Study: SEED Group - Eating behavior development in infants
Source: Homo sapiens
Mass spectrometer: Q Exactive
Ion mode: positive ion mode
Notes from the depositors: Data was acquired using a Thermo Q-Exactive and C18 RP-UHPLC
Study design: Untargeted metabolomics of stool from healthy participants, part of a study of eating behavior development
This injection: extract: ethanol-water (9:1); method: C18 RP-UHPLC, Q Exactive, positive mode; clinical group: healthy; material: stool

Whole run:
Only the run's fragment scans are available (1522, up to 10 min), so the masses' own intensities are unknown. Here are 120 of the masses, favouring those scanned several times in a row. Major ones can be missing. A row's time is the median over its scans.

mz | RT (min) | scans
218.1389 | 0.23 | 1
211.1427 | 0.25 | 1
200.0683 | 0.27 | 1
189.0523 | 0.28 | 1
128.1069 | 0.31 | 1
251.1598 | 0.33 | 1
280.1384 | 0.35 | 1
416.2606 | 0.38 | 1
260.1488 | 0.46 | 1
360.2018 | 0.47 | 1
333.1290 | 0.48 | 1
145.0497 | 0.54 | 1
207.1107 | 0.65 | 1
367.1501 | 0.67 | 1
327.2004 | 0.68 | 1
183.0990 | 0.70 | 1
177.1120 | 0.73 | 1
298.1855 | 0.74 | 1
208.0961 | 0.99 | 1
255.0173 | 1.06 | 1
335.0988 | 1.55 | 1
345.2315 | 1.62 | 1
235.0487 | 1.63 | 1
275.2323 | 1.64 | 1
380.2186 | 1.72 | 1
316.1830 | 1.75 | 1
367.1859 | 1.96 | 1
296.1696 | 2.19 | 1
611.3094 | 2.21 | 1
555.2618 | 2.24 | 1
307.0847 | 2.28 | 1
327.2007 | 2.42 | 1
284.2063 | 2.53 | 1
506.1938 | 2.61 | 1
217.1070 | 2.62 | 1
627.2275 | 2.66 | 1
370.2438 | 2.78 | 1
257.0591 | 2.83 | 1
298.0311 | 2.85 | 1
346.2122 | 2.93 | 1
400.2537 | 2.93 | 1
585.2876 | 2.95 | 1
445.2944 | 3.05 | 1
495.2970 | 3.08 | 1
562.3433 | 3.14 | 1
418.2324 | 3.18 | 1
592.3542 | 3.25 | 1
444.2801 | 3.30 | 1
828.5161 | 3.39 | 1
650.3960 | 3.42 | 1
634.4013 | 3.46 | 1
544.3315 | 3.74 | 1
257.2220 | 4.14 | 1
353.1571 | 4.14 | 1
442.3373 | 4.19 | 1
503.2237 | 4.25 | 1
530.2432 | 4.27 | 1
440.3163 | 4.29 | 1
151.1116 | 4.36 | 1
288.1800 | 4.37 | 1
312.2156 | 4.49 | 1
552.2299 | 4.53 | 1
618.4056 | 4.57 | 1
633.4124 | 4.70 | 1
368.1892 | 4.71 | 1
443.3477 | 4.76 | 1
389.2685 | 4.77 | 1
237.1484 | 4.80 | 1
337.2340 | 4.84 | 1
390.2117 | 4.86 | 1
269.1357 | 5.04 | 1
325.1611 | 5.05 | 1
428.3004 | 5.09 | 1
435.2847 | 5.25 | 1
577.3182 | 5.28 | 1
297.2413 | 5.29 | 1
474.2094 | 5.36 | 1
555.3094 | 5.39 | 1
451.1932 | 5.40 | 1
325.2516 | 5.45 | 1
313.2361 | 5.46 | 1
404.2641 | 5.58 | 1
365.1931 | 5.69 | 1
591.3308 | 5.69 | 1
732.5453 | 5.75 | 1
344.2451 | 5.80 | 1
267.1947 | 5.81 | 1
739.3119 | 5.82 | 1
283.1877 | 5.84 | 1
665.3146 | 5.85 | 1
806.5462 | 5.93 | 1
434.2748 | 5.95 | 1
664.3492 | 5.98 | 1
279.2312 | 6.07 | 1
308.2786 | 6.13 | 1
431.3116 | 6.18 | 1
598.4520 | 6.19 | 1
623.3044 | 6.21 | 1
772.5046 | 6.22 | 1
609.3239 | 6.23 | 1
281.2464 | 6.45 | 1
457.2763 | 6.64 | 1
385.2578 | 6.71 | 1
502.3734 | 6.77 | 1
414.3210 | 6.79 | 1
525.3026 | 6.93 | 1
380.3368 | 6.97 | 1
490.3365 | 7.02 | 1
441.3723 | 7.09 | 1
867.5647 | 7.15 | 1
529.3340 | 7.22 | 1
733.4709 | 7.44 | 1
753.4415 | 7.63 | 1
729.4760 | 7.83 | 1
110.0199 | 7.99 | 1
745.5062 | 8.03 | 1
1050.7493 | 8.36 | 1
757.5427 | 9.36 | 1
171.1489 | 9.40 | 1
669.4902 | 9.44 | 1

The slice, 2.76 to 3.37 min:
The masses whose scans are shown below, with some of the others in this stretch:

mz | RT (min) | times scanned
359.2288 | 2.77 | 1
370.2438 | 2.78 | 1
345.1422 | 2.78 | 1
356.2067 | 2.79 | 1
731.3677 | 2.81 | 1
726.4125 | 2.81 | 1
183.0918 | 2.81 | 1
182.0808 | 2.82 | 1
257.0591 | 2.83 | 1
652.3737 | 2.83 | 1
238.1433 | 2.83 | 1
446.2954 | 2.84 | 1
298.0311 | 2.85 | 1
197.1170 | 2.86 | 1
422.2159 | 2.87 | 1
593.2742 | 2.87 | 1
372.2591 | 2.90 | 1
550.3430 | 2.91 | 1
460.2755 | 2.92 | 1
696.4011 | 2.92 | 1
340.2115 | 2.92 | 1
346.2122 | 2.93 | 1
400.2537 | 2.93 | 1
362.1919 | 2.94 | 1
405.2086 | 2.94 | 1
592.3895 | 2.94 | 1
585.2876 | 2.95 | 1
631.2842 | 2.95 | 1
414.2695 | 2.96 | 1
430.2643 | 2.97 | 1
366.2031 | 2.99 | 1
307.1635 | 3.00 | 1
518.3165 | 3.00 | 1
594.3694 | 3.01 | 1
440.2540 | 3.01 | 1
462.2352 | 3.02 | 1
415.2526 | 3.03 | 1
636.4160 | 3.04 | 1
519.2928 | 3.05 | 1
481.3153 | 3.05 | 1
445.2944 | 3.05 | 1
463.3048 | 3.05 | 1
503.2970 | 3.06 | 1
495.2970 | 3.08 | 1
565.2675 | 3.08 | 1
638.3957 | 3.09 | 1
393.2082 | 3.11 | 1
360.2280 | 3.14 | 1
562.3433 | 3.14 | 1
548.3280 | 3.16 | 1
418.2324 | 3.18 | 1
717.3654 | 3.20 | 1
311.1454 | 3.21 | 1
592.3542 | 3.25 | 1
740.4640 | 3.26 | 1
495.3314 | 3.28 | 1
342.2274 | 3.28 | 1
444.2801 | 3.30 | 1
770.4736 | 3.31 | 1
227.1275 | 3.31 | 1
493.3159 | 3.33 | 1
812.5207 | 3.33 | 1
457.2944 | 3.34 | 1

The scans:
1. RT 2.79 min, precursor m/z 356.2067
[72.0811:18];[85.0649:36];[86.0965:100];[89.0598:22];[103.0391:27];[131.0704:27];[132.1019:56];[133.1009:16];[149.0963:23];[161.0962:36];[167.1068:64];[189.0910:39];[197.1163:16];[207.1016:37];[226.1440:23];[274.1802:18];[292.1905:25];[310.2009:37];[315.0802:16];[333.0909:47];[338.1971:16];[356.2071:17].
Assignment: The ion is C18H30NO6+. Likely class: Carboxylic acids and derivatives.
Assigned peaks:
  356.2071: precursor
  338.1971: C18H28NO5+
  310.2009: C17H28NO4+
  292.1905: C17H26NO3+
  274.1802: C17H24NO2+
  226.1440: C12H20NO3+
  207.1016: C12H15O3+
  197.1163: C11H17O3+
  189.0910: C12H13O2+
  167.1068: C10H15O2+
  161.0962: C11H13O+
  149.0963: C10H13O+
  132.1019: C6H14NO2+
  131.0704: C6H11O3+
  103.0391: C4H7O3+
  89.0598: C4H9O2+
  86.0965: C5H12N+
  85.0649: C5H9O+
  72.0811: C4H10N+

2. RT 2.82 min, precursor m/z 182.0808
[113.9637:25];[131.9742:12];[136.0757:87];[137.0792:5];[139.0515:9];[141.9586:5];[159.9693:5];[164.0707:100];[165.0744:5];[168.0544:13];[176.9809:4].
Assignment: The ion is C9H12NO3+. Possibly formed in the source.
Assigned peaks:
  164.0707: C9H10NO2+
  136.0757: C8H10NO+

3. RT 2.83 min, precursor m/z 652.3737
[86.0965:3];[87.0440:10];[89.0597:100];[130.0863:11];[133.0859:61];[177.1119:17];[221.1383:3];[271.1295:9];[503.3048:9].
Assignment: C27H58NO16+; most likely C27H54O16 as [M+NH4]+. No structure assigned. Likely class: Organooxygen compounds.
Assigned peaks:
  503.3048: C22H47O12+
  177.1119: C8H17O4+
  89.0597: C4H9O2+
  87.0440: C4H7O2+
Chance of each structure for C27H54O16 [M+NH4]+:
  OCCOCCOCCOCCOCCOCCOCCOCCOCCOCCOCCOC1OCC(O)C(O)C1O (in silico): 0.13
  OCCOCCOCCOCCOCCOCCOCCOCCOCCOCCOCCOC1OC(CO)C(O)C1O (in silico): 0.03
  COC(=O)C(O)C(O)COCCOCCOCCOCCOCCOCCOCCOCCOCCOCCOCCO (in silico): 0.03
  something else: 0.81

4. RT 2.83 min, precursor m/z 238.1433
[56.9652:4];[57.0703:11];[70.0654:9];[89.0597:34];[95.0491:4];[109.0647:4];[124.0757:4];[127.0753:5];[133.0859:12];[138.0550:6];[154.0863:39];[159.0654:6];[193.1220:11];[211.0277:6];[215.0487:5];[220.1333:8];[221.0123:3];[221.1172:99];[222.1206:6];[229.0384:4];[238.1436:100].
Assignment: The ion is C13H20NO3+.
Assigned peaks:
  238.1436: precursor
  221.1172: C13H17O3+
  220.1333: C13H18NO2+
  193.1220: C12H17O2+
  154.0863: C8H12NO2+
  138.0550: C7H8NO2+
  127.0753: C7H11O2+
  109.0647: C7H9O+
  95.0491: C6H7O+
  70.0654: C4H8N+
  57.0703: C4H9+

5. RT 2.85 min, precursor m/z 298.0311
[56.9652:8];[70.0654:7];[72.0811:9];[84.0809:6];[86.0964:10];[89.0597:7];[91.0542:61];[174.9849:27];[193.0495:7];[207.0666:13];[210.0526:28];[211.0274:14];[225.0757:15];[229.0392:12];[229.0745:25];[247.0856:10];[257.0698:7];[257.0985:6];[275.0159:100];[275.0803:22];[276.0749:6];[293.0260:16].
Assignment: Fragments with one fitting formula: 91.0542 C7H7+, 89.0597 C4H9O2+, 86.0964 C5H12N+, 84.0809 C5H10N+, 72.0811 C4H10N+, 70.0654 C4H8N+. Often a marker: 91.0542 (benzyl or tropylium); isomers are possible.

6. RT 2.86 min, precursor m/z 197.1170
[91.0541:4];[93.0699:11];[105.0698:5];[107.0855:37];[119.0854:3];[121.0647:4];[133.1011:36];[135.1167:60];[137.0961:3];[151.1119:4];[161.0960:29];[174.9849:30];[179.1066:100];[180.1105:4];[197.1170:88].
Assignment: C11H16O3, seen as [M+H]+. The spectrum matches Loliolide, C1=C2C(C)(C)CC(O)CC2(C)OC1=O (MSI level 2). (Organoheterocyclic compounds > Benzofurans).
Assigned peaks:
  197.1170: precursor
  179.1066: C11H15O2+
  161.0960: C11H13O+
  151.1119: C10H15O+
  137.0961: C9H13O+
  135.1167: C10H15+
  121.0647: C8H9O+
  119.0854: C9H11+
  107.0855: C8H11+
  105.0698: C8H9+
  93.0699: C7H9+
  91.0541: C7H7+

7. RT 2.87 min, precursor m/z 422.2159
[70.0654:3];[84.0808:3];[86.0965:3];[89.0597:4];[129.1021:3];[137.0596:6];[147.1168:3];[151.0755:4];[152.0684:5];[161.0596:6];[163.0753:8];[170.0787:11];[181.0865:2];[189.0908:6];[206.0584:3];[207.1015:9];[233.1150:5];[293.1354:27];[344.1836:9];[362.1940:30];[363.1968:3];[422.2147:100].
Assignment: Tentative composition C22H32NO7+. This scan alone may not settle the call.
Assigned peaks:
  422.2147: precursor
  362.1940: C20H28NO5+
  207.1015: C12H15O3+
  189.0908: C12H13O2+
  181.0865: C10H13O3+
  163.0753: C10H11O2+
  161.0596: C10H9O2+
  151.0755: C9H11O2+
  147.1168: C11H15+
  137.0596: C8H9O2+
  89.0597: C4H9O2+

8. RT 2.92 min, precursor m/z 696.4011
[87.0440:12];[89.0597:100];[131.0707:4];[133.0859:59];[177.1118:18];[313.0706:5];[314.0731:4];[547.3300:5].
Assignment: C29H62NO17+; most likely C29H58O17 as [M+NH4]+. No structure assigned. Likely class: Organooxygen compounds.
Assigned peaks:
  547.3300: C24H51O13+
  313.0706: C17H13O6+
  177.1118: C8H17O4+
  89.0597: C4H9O2+
  87.0440: C4H7O2+
Chance of each structure for C29H58O17 [M+NH4]+:
  OCCOCCOCCOCCOCCOCCOCCOCCOCCOCCOCCOCCOC1OCC(O)C(O)C1O (in silico): 0.14
  OCCOCCOCCOCCOCCOCCOCCOCCOCCOCCOCCOCCOC1OC(CO)C(O)C1O (in silico): 0.04
  something else: 0.82

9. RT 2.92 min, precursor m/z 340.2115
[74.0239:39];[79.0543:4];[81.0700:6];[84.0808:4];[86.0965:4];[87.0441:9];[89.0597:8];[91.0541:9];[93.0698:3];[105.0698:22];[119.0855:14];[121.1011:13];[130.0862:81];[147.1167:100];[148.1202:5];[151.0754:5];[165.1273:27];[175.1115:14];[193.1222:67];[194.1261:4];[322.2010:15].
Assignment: The ion is C18H30NO5+.
Assigned peaks:
  322.2010: C18H28NO4+
  193.1222: C12H17O2+
  175.1115: C12H15O+
  165.1273: C11H17O+
  151.0754: C9H11O2+
  147.1167: C11H15+
  130.0862: C6H12NO2+
  121.1011: C9H13+
  119.0855: C9H11+
  105.0698: C8H9+
  91.0541: C7H7+
  87.0441: C4H7O2+
  81.0700: C6H9+
  79.0543: C6H7+
  74.0239: C2H4NO2+

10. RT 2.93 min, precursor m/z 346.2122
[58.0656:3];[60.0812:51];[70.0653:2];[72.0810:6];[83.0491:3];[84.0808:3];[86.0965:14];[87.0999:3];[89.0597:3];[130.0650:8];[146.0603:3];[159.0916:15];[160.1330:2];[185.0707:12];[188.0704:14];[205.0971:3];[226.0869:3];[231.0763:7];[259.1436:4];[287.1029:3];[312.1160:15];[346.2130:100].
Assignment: C19H28N3O3+; most likely C19H28N3O3 as [M]+. No structure assigned. Likely class: Carboxylic acids and derivatives.
Assigned peaks:
  346.2130: precursor
  259.1436: C15H19N2O2+
  231.0763: C12H11N2O3+
  205.0971: C11H13N2O2+
  188.0704: C11H10NO2+
  185.0707: C11H9N2O+
  160.1330: C8H18NO2+
  159.0916: C10H11N2+
  146.0603: C9H8NO+
  130.0650: C9H8N+
  86.0965: C5H12N+
  84.0808: C5H10N+
  83.0491: C5H7O+
  72.0810: C4H10N+
  70.0653: C4H8N+
  60.0812: C3H10N+
  58.0656: C3H8N+
Chance of each structure for C19H28N3O3 [M]+:
  CC(C)C(C(=O)NC(Cc1c[nH]c2ccccc12)C(=O)O)[N+](C)(C)C (in silico): 0.15
  something else: 0.85

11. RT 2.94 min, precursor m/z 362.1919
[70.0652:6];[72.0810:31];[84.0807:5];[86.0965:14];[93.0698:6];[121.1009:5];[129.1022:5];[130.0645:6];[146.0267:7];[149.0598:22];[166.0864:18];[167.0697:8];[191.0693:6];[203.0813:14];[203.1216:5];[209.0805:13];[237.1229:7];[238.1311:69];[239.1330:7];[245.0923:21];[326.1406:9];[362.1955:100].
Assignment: C18H29NNaO5+; most likely C18H29NO5 as [M+Na]+. No structure assigned. This ion alone may not settle the call.
Assigned peaks:
  362.1955: precursor
  209.0805: C11H13O4+
  191.0693: C11H11O3+
  167.0697: C9H11O3+
  166.0864: C9H12NO2+
  149.0598: C9H9O2+
  130.0645: C9H8N+
  121.1009: C9H13+
  93.0698: C7H9+
  86.0965: C5H12N+
  84.0807: C5H10N+
  72.0810: C4H10N+
  70.0652: C4H8N+

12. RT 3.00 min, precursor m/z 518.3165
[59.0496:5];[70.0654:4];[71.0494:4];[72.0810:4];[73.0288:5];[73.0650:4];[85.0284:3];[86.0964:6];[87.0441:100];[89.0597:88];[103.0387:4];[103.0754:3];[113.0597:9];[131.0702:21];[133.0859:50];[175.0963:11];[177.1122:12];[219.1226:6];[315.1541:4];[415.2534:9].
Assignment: C22H48NO12+; most likely C22H44O12 as [M+NH4]+. No structure assigned. Likely class: Carboxylic acids and derivatives.
Assigned peaks:
  415.2534: C18H39O10+
  219.1226: C10H19O5+
  177.1122: C8H17O4+
  175.0963: C8H15O4+
  131.0702: C6H11O3+
  113.0597: C6H9O2+
  103.0387: C4H7O3+
  89.0597: C4H9O2+
  87.0441: C4H7O2+
  73.0650: C4H9O+
  73.0288: C3H5O2+
  71.0494: C4H7O+
  59.0496: C3H7O+
Chance of each structure for C22H44O12 [M+NH4]+:
  CC(=O)OCCOCCOCCOCCOCCOCCOCCOCCOCCOCCO (in silico): 0.21
  COC(=O)CCOCCOCCOCCOCCOCCOCCOCCOCCOCCO: 0.03
  something else: 0.76

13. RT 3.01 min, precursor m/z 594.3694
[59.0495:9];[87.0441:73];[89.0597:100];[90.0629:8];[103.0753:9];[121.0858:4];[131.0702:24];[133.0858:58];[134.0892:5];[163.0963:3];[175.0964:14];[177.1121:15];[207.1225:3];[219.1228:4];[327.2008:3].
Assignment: C25H56NO14+; most likely C25H52O14 as [M+NH4]+. No structure assigned.
Assigned peaks:
  177.1121: C8H17O4+
  175.0964: C8H15O4+
  131.0702: C6H11O3+
  103.0753: C5H11O2+
  89.0597: C4H9O2+
  87.0441: C4H7O2+
  59.0495: C3H7O+

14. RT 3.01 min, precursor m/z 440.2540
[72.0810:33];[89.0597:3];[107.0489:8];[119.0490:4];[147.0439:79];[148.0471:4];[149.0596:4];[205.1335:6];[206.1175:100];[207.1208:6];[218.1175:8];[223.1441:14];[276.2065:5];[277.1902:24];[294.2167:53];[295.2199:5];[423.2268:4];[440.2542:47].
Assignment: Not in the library, but it fragments like Dicoumaroyl Spermidine (O=C(C=Cc1ccc(O)cc1)NCCCCNCCCNC(=O)C=Cc1ccc(O)cc1) offset by +2.0157 = +H2. So [M+H]+ of C25H33N3O4. Reads as two more hydrogens (a reduced form). Treat the relationship as a lead only.
Assigned peaks:
  440.2542: precursor
  423.2268: C25H31N2O4+
  294.2167: C16H28N3O2+
  277.1902: C16H25N2O2+
  276.2065: C16H26N3O+
  223.1441: C12H19N2O2+
  206.1175: C12H16NO2+
  205.1335: C12H17N2O+
  149.0596: C9H9O2+
  147.0439: C9H7O2+
  119.0490: C8H7O+
  72.0810: C4H10N+

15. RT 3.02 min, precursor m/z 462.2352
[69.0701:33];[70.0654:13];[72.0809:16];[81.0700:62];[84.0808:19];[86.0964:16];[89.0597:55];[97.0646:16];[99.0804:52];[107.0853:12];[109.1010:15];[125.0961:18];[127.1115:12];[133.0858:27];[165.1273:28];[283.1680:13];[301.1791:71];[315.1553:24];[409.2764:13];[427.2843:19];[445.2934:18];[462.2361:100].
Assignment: Appears at about the same time as scan 14, and together they fit one molecule, C25H33N3O4, as [M+H]+ there and [M+Na]+ here. Without that clue: Fragments with one fitting formula: 125.0961 C8H13O+, 109.1010 C8H13+, 107.0853 C8H11+, 89.0597 C4H9O2+, 86.0964 C5H12N+, 84.0808 C5H10N+, 81.0700 C6H9+, 72.0809 C4H10N+, 70.0654 C4H8N+, 69.0701 C5H9+. Often a marker: 89.0597 (polyethylene glycol unit), 86.0964 (leucine or isoleucine immonium), 84.0808 (lysine or pipecolate immonium); isomers are possible. Tentative formulas, best first: C21H36NO10+ 0.15.

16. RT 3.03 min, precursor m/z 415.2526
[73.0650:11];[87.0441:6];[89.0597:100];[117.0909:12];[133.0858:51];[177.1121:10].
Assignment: Formula C18H38O10, ion [M+H]+. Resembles Nonaethylene glycol (OCCOCCOCCOCCOCCOCCOCCOCCOCCO) but not peak for peak; possibly an isomer. Belongs to Organic oxygen compounds > Organooxygen compounds.
Assigned peaks:
  177.1121: C8H17O4+
  89.0597: C4H9O2+
  87.0441: C4H7O2+

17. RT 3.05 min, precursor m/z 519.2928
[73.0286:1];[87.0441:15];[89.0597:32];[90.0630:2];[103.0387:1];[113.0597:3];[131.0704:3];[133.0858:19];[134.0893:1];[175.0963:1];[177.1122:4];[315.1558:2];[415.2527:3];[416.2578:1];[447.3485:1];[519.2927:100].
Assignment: Fragments with one fitting formula: 131.0704 C6H11O3+, 89.0597 C4H9O2+, 87.0441 C4H7O2+. Often a marker: 89.0597 (polyethylene glycol unit); isomers are possible.

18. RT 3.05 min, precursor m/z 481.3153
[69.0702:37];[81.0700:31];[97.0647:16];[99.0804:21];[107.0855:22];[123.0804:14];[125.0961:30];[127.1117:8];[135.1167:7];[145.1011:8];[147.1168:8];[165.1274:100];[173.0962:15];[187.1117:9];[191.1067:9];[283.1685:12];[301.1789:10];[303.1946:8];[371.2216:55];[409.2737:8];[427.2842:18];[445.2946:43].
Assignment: [M+H]+ of C27H44O7, probably Ecdysterone, CC(C)(O)CCC(O)C(C)(O)C1CCC2(O)C3=CC(=O)C4CC(O)C(O)CC4(C)C3CCC12C. Likely class: Steroids and steroid derivatives.
Assigned peaks:
  445.2946: C27H41O5+
  427.2842: C27H39O4+
  409.2737: C27H37O3+
  303.1946: C19H27O3+
  191.1067: C12H15O2+
  187.1117: C13H15O+
  173.0962: C12H13O+
  165.1274: C11H17O+
  147.1168: C11H15+
  145.1011: C11H13+
  135.1167: C10H15+
  127.1117: C8H15O+
  125.0961: C8H13O+
  123.0804: C8H11O+
  107.0855: C8H11+
  99.0804: C6H11O+
  97.0647: C6H9O+
  81.0700: C6H9+
  69.0702: C5H9+
Chance of each structure for C27H44O7 [M+H]+:
  Ecdysterone, CC(C)(O)CCC(O)C(C)(O)C1CCC2(O)C3=CC(=O)C4CC(O)C(O)CC4(C)C3CCC12C: 0.75
  CC(C)(O)CCC(O)C(C)(O)C1CCC(=O)C23CC(=O)C4CC(O)C(O)CC4(C)C2CCC13C: 0.03
  something else: 0.22

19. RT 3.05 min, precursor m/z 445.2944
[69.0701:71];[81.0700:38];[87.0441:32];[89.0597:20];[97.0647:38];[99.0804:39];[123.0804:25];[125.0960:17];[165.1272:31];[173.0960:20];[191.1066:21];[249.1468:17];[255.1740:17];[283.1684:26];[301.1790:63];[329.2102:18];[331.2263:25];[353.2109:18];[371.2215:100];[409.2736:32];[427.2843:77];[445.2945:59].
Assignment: Appears at about the same time as scan 18, and the two masses fit one molecule, C27H44O7, as [M+H]+ there and [M+H-2H2O]+ here. The ion is then C27H41O5+.
Assigned peaks:
  445.2945: precursor
  427.2843: C27H39O4+
  409.2736: C27H37O3+
  371.2215: C23H31O4+
  331.2263: C21H31O3+
  329.2102: C21H29O3+
  301.1790: C19H25O3+
  283.1684: C19H23O2+
  255.1740: C18H23O+
  191.1066: C12H15O2+
  173.0960: C12H13O+
  165.1272: C11H17O+
  125.0960: C8H13O+
  123.0804: C8H11O+
  99.0804: C6H11O+
  97.0647: C6H9O+
  87.0441: C4H7O2+
  81.0700: C6H9+
  69.0701: C5H9+

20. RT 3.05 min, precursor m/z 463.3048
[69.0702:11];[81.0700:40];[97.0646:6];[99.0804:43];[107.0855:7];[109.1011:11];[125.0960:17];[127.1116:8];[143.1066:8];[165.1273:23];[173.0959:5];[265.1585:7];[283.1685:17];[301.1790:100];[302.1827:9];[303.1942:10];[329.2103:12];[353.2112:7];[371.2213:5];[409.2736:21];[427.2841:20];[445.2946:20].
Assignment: Comes out with scan 18, and together they fit one molecule, C27H44O7, as [M+H]+ there and [M+H-H2O]+ here. C27H44O7, seen as [M+H-H2O]+. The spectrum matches Ecdysterone, CC(C)(O)CCC(O)C(C)(O)C1CCC2(O)C3=CC(=O)C4CC(O)C(O)CC4(C)C3CCC12C (MSI level 2). Compound class: Lipids and lipid-like molecules > Steroids and steroid derivatives.
Assigned peaks:
  445.2946: C27H41O5+
  427.2841: C27H39O4+
  409.2736: C27H37O3+
  329.2103: C21H29O3+
  303.1942: C19H27O3+
  301.1790: C19H25O3+
  165.1273: C11H17O+
  143.1066: C8H15O2+
  127.1116: C8H15O+
  125.0960: C8H13O+
  109.1011: C8H13+
  107.0855: C8H11+
  99.0804: C6H11O+
  97.0646: C6H9O+
  81.0700: C6H9+
  69.0702: C5H9+

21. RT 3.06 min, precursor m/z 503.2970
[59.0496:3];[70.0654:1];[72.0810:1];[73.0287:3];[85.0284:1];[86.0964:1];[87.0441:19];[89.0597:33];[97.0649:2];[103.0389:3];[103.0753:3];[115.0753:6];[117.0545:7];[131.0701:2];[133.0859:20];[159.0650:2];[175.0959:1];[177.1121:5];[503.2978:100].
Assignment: Comes out with scan 18, and together they fit one molecule, C27H44O7, as [M+H]+ there and [M+Na]+ here. From this scan alone: Fragments with one fitting formula: 117.0545 C5H9O3+, 103.0753 C5H11O2+, 103.0389 C4H7O3+, 97.0649 C6H9O+, 89.0597 C4H9O2+, 87.0441 C4H7O2+, 73.0287 C3H5O2+, 59.0496 C3H7O+. Often a marker: 89.0597 (polyethylene glycol unit); isomers are possible. Tentative formulas, best first: C24H43N2O9+ 0.14.

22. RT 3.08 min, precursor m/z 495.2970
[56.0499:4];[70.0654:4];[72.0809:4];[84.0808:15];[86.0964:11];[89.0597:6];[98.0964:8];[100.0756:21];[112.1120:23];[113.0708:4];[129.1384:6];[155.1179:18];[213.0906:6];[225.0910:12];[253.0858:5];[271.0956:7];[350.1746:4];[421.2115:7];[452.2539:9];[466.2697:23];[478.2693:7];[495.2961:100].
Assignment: C28H39N4O4+; most likely C28H38N4O4 as [M+H]+. No structure assigned. Likely class: Macrolactams.
Assigned peaks:
  495.2961: precursor
  478.2693: C28H36N3O4+
  466.2697: C27H36N3O4+
  452.2539: C26H34N3O4+
  421.2115: C25H29N2O4+
  350.1746: C22H24NO3+
  271.0956: C16H15O4+
  253.0858: C16H13O3+
  225.0910: C15H13O2+
  213.0906: C14H13O2+
  155.1179: C8H15N2O+
  129.1384: C7H17N2+
  113.0708: C5H9N2O+
  112.1120: C7H14N+
  100.0756: C5H10NO+
  98.0964: C6H12N+
  86.0964: C5H12N+
  84.0808: C5H10N+
  72.0809: C4H10N+
  70.0654: C4H8N+
  56.0499: C3H6N+
Chance of each structure for C28H38N4O4 [M+H]+:
  O=C1CC2NCCCNCCCCN(CCCN1)C(=O)CCc1ccc(O)c(c1)Oc1ccc2cc1 (in silico): 0.17
  O=C1CC2NCCCNCCCCN(CCCN1)C(=O)C(Cc1ccc(O)cc1)c1cc2ccc1O (in silico): 0.03
  something else: 0.80

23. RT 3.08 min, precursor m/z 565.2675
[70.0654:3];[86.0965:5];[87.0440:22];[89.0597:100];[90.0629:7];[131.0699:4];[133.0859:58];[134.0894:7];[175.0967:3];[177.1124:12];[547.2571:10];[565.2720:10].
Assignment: Precursor loses H2O to 547.2571. Fragments with one fitting formula: 89.0597 C4H9O2+, 87.0440 C4H7O2+. Often a marker: 89.0597 (polyethylene glycol unit); isomers are possible.

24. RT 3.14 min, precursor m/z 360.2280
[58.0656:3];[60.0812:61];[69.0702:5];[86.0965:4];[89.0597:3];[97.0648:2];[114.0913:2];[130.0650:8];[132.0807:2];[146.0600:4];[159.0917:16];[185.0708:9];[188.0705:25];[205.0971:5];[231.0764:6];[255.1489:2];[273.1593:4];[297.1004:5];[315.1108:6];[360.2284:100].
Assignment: C20H30N3O3+; most likely C20H30N3O3 as [M]+. No structure assigned. Likely class: Carboxylic acids and derivatives.
Assigned peaks:
  360.2284: precursor
  273.1593: C16H21N2O2+
  255.1489: C16H19N2O+
  231.0764: C12H11N2O3+
  205.0971: C11H13N2O2+
  188.0705: C11H10NO2+
  185.0708: C11H9N2O+
  159.0917: C10H11N2+
  146.0600: C9H8NO+
  132.0807: C9H10N+
  130.0650: C9H8N+
  86.0965: C5H12N+
  69.0702: C5H9+
  60.0812: C3H10N+
  58.0656: C3H8N+

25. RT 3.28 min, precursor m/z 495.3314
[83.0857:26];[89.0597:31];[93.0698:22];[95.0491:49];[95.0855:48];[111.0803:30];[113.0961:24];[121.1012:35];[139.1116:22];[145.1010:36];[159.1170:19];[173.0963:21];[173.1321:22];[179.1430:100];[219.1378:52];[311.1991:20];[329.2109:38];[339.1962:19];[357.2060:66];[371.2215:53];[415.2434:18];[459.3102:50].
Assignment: Precursor loses 2 H2O to 459.3102. Fragments with one fitting formula: 173.1321 C13H17+, 159.1170 C12H15+, 145.1010 C11H13+, 121.1012 C9H13+, 113.0961 C7H13O+, 95.0855 C7H11+, 93.0698 C7H9+, 89.0597 C4H9O2+, 83.0857 C6H11+. Often a marker: 89.0597 (polyethylene glycol unit); isomers are possible.

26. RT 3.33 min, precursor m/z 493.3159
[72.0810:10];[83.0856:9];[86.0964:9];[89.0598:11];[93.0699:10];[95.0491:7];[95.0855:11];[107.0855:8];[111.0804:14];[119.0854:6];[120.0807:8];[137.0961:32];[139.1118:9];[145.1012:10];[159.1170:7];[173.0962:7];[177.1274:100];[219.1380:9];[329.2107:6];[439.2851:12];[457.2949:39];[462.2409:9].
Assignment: C28H45O7+; most likely C28H44O7 as [M+H]+. No structure assigned. Likely class: Steroids and steroid derivatives.
Assigned peaks:
  457.2949: C28H41O5+
  439.2851: C28H39O4+
  329.2107: C21H29O3+
  219.1380: C14H19O2+
  177.1274: C12H17O+
  173.0962: C12H13O+
  159.1170: C12H15+
  145.1012: C11H13+
  139.1118: C9H15O+
  137.0961: C9H13O+
  119.0854: C9H11+
  111.0804: C7H11O+
  107.0855: C8H11+
  95.0855: C7H11+
  95.0491: C6H7O+
  93.0699: C7H9+
  83.0856: C6H11+
Chance of each structure for C28H44O7 [M+H]+:
  24(28)-Dehydromakisterone, C=C(CC(O)C(C)(O)C1CCC2(O)C3=CC(=O)C4CC(O)C(O)CC4(C)C3CCC12C)C(C)(C)O: 0.20
  CC(CO)=C(C)CC(O)C(C)(O)C1CCC2(O)C3=CC(=O)C4CC(O)C(O)CC4(C)C3CCC12C: 0.16
  something else: 0.64

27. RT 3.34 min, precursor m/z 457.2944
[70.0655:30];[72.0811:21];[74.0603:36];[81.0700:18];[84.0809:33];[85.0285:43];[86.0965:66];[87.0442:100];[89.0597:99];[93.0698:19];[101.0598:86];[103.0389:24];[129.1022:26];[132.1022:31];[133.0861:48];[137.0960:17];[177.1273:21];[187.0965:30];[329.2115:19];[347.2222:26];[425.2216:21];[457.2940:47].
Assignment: Comes out with scan 26, and the two masses fit one molecule, C28H44O7, as [M+H]+ there and [M+H-2H2O]+ here. Going by this scan only: Fragments with one fitting formula: 132.1022 C6H14NO2+, 103.0389 C4H7O3+, 101.0598 C5H9O2+, 93.0698 C7H9+, 89.0597 C4H9O2+, 87.0442 C4H7O2+, 86.0965 C5H12N+, 85.0285 C4H5O2+, 84.0809 C5H10N+, 81.0700 C6H9+, 74.0603 C3H8NO+, 72.0811 C4H10N+, 70.0655 C4H8N+. Often a marker: 89.0597 (polyethylene glycol unit), 86.0965 (leucine or isoleucine immonium), 84.0809 (lysine or pipecolate immonium); isomers are possible.

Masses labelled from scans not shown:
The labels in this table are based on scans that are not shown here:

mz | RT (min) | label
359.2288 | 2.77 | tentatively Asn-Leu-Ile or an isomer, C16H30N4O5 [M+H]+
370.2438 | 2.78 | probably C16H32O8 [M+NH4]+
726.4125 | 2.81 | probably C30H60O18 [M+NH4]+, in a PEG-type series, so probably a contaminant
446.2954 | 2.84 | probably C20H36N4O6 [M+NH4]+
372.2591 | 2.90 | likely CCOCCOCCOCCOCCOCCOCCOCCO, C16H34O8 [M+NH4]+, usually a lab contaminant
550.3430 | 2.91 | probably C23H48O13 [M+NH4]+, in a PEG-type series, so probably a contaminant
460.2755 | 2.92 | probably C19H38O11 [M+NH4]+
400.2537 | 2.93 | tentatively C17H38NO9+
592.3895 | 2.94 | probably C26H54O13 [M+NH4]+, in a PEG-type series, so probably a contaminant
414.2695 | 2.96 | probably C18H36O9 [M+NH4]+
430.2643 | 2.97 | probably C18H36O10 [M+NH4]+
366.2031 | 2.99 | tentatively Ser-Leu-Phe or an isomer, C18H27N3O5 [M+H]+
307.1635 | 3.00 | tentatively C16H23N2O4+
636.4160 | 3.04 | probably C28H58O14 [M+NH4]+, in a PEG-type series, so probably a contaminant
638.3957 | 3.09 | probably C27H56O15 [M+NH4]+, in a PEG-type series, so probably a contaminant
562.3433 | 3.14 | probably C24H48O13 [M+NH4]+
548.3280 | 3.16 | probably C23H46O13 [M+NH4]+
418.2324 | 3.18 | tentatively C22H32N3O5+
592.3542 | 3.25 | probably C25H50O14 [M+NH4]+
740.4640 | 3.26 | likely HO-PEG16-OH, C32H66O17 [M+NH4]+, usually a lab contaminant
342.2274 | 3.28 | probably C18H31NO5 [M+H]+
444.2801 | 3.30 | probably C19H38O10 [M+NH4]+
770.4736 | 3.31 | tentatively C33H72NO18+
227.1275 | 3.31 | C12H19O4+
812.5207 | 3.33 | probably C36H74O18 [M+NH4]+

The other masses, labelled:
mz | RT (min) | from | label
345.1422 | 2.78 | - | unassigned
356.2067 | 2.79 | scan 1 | C18H30NO6+
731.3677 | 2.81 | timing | probably [M+Na]+ of the molecule that gives 726.4125 (C30H60O18), in a PEG-type series, so probably a contaminant
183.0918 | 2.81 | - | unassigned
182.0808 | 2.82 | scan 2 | C9H12NO3+
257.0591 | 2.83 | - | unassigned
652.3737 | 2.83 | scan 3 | probably C27H54O16 [M+NH4]+
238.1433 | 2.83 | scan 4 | C13H20NO3+
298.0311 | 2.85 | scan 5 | unassigned
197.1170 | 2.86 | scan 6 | putatively Loliolide, C11H16O3 [M+H]+
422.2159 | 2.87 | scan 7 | tentatively C22H32NO7+
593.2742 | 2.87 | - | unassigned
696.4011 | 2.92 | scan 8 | probably C29H58O17 [M+NH4]+
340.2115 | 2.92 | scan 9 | C18H30NO5+
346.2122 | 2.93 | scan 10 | probably C19H28N3O3 [M]+
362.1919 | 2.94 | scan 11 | probably C18H29NO5 [M+Na]+
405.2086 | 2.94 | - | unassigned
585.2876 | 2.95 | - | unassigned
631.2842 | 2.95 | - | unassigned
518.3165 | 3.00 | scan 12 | probably C22H44O12 [M+NH4]+
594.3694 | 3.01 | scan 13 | probably C25H52O14 [M+NH4]+, in a PEG-type series, so probably a contaminant
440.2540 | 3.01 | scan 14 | probably C25H33N3O4 [M+H]+
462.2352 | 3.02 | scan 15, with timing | probably [M+Na]+ of the molecule that gives 440.2540 (C25H33N3O4)
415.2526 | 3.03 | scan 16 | tentatively Nonaethylene glycol or an isomer, C18H38O10 [M+H]+, usually a lab contaminant
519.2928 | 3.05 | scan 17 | unassigned
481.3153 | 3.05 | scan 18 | likely Ecdysterone, C27H44O7 [M+H]+
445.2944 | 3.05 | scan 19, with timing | probably [M+H-2H2O]+ of the molecule that gives 481.3153 (likely Ecdysterone)
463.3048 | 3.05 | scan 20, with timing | probably [M+H-H2O]+ of the molecule that gives 481.3153 (likely Ecdysterone)
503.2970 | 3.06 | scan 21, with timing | probably [M+Na]+ of the molecule that gives 481.3153 (likely Ecdysterone)
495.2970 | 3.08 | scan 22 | probably C28H38N4O4 [M+H]+
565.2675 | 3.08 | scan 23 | unassigned
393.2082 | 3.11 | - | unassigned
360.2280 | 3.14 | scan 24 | probably C20H30N3O3 [M]+
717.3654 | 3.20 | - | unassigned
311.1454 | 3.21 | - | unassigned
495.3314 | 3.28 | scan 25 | unassigned
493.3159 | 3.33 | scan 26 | probably C28H44O7 [M+H]+
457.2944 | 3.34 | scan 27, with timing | probably [M+H-2H2O]+ of the molecule that gives 493.3159 (C28H44O7)

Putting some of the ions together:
- At 2.81 min, 2 masses probably come from one molecule, C30H60O18, in a PEG-type series, so probably a contaminant: 726.4125 [M+NH4]+ and 731.3677 [M+Na]+.
- At 3.01 min, 2 masses probably come from one molecule, C25H33N3O4: 440.2540 [M+H]+ and 462.2352 [M+Na]+.
- At 3.05 min, 4 masses probably come from one molecule, likely Ecdysterone (C27H44O7): 481.3153 [M+H]+, 503.2970 [M+Na]+, 463.3048 [M+H-H2O]+ and 445.2944 [M+H-2H2O]+.
- At 3.33 min, 2 masses probably come from one molecule, C28H44O7: 493.3159 [M+H]+ and 457.2944 [M+H-2H2O]+.